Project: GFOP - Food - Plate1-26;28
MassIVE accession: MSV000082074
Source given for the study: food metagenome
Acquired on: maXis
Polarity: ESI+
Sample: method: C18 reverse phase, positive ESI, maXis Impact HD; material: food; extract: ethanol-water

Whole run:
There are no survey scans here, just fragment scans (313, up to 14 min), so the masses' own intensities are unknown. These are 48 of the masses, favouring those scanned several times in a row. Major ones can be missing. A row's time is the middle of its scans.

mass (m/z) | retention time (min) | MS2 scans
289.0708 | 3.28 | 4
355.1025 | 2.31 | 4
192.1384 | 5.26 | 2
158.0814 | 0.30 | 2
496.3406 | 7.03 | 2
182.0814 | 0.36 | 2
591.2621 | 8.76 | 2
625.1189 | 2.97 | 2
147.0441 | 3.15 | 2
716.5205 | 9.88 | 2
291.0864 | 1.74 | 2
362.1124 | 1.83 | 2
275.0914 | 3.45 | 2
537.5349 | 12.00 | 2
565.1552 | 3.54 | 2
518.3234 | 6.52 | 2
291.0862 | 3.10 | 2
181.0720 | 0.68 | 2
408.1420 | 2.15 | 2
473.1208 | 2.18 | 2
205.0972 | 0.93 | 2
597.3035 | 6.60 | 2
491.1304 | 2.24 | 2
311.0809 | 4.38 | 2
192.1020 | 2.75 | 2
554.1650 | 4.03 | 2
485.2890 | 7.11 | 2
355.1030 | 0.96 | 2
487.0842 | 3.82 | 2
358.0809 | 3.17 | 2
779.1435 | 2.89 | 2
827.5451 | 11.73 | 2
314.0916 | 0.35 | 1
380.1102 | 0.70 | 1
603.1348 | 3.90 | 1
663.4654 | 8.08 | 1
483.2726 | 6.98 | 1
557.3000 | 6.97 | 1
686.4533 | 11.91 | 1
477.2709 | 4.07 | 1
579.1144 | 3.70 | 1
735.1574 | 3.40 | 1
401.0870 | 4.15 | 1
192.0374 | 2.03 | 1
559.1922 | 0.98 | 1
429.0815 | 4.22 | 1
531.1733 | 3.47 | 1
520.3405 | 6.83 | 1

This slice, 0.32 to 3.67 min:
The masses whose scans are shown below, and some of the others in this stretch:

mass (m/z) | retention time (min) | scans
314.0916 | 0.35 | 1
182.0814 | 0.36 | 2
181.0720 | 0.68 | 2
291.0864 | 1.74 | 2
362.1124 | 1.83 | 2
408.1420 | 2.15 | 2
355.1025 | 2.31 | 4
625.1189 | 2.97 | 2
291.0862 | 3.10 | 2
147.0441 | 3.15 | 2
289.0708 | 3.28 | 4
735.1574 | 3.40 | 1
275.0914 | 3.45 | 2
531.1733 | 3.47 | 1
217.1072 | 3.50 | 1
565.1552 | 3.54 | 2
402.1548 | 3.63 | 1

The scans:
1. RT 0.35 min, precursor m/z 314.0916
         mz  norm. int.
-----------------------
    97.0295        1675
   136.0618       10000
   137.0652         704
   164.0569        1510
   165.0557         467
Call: 5'-Deoxy-5'-(methylsulfinyl)adenosine, C11H15N5O4S, [M+H]+, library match (level 2). SMILES CS(=O)CC1OC(n2cnc3c(N)ncnc32)C(O)C1O. Belongs to Nucleosides, nucleotides, and analogues > 5'-deoxyribonucleosides.
Peaks: m/z 164.0569 C6H6N5O+ | m/z 136.0618 C5H6N5+ protonated adenine

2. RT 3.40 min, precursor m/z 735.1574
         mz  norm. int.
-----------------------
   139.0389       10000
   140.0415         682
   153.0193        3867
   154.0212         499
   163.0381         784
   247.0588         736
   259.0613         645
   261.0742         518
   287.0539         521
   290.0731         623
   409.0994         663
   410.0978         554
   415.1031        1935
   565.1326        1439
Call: Likely formula C36H30O17 ([M+H]+, ion C36H31O17+). Estimated probability 0.93.
Peaks: m/z 565.1326 C29H25O12+ | m/z 415.1031 C21H19O9+ | m/z 287.0539 C15H11O6+ | m/z 163.0381 C9H7O3+ | m/z 139.0389 C7H7O3+

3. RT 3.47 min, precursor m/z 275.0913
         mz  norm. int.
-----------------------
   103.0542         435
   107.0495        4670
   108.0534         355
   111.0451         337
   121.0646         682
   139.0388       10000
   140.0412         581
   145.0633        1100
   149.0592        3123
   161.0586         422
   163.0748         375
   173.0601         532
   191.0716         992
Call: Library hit: Afzelechin; C15H14O5; [M+H]+; Oc1ccc(C2Oc3cc(O)cc(O)c3CC2O)cc1. Class: Phenylpropanoids and polyketides / Flavonoids.
Peaks: m/z 173.0601 C11H9O2+ | m/z 163.0748 C10H11O2+ | m/z 149.0592 C9H9O2+ | m/z 139.0388 C7H7O3+ | m/z 121.0646 C8H9O+ | m/z 107.0495 C7H7O+ hydroxybenzyl | m/z 103.0542 C8H7+

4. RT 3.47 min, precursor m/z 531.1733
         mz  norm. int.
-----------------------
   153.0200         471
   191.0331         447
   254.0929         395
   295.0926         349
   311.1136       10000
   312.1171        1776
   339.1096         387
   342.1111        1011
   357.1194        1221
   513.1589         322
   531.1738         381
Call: Level 4: C23H21F3N8O4 | [M+H]+.
Peaks: m/z 531.1738 C23H22F3N8O4+ precursor | m/z 311.1136 C16H15N4O3+ | m/z 153.0200 C5H2FN4O+

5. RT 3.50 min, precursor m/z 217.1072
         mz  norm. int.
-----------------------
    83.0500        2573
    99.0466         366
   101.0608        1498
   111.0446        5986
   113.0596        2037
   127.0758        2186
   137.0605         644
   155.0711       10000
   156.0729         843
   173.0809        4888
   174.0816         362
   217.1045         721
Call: The ion is C10H17O5+. This ion alone may not settle the call. Estimated probability 0.98.
Peaks: m/z 217.1045 C10H17O5+ precursor | m/z 173.0809 C8H13O4+ (loss of C2H4O) | m/z 155.0711 C8H11O3+ (loss of C2H6O2) | m/z 137.0605 C8H9O2+ | m/z 127.0758 C7H11O2+ (loss of C3H6O3) | m/z 113.0596 C6H9O2+ | m/z 111.0446 C6H7O2+ | m/z 83.0500 C5H7O+

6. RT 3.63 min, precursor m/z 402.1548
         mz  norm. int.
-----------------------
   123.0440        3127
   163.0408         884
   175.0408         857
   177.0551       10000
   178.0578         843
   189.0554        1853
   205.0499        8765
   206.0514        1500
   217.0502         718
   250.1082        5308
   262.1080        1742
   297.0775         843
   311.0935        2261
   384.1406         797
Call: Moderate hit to Puerins I-IV, CCN1C(=O)CCC1c1c(O)cc(O)c2c1OC(c1ccc(O)c(O)c1)C(O)C2; C21H23NO7 as [M+H]+. The formula is firmer than the structure.
Peaks: m/z 311.0935 C21H13NO2+• | m/z 262.1080 C14H16NO4+ | m/z 250.1082 C13H16NO4+ | m/z 205.0499 C11H9O4+ | m/z 189.0554 C11H9O3+ | m/z 177.0551 C10H9O3+ | m/z 123.0440 C7H7O2+

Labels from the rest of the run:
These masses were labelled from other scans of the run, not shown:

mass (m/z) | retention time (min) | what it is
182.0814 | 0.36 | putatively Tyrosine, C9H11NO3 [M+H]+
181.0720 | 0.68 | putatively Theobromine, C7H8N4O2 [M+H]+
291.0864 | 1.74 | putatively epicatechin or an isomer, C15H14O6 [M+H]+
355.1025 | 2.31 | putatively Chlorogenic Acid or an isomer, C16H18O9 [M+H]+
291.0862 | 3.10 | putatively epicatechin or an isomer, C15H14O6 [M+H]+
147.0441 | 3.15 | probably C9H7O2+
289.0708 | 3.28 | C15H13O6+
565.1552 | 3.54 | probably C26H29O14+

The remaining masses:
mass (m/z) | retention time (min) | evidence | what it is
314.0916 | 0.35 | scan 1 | putatively 5'-Deoxy-5'-(methylsulfinyl)adenosine, C11H15N5O4S [M+H]+
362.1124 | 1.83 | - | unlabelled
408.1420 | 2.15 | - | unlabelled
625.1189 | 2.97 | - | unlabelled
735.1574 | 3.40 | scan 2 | probably C36H30O17 [M+H]+
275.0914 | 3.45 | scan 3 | putatively Afzelechin, C15H14O5 [M+H]+
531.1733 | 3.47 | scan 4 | probably C23H21F3N8O4 [M+H]+
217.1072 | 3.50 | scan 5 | probably C10H17O5+
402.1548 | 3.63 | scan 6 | tentatively Puerins I-IV or an isomer, C21H23NO7 [M+H]+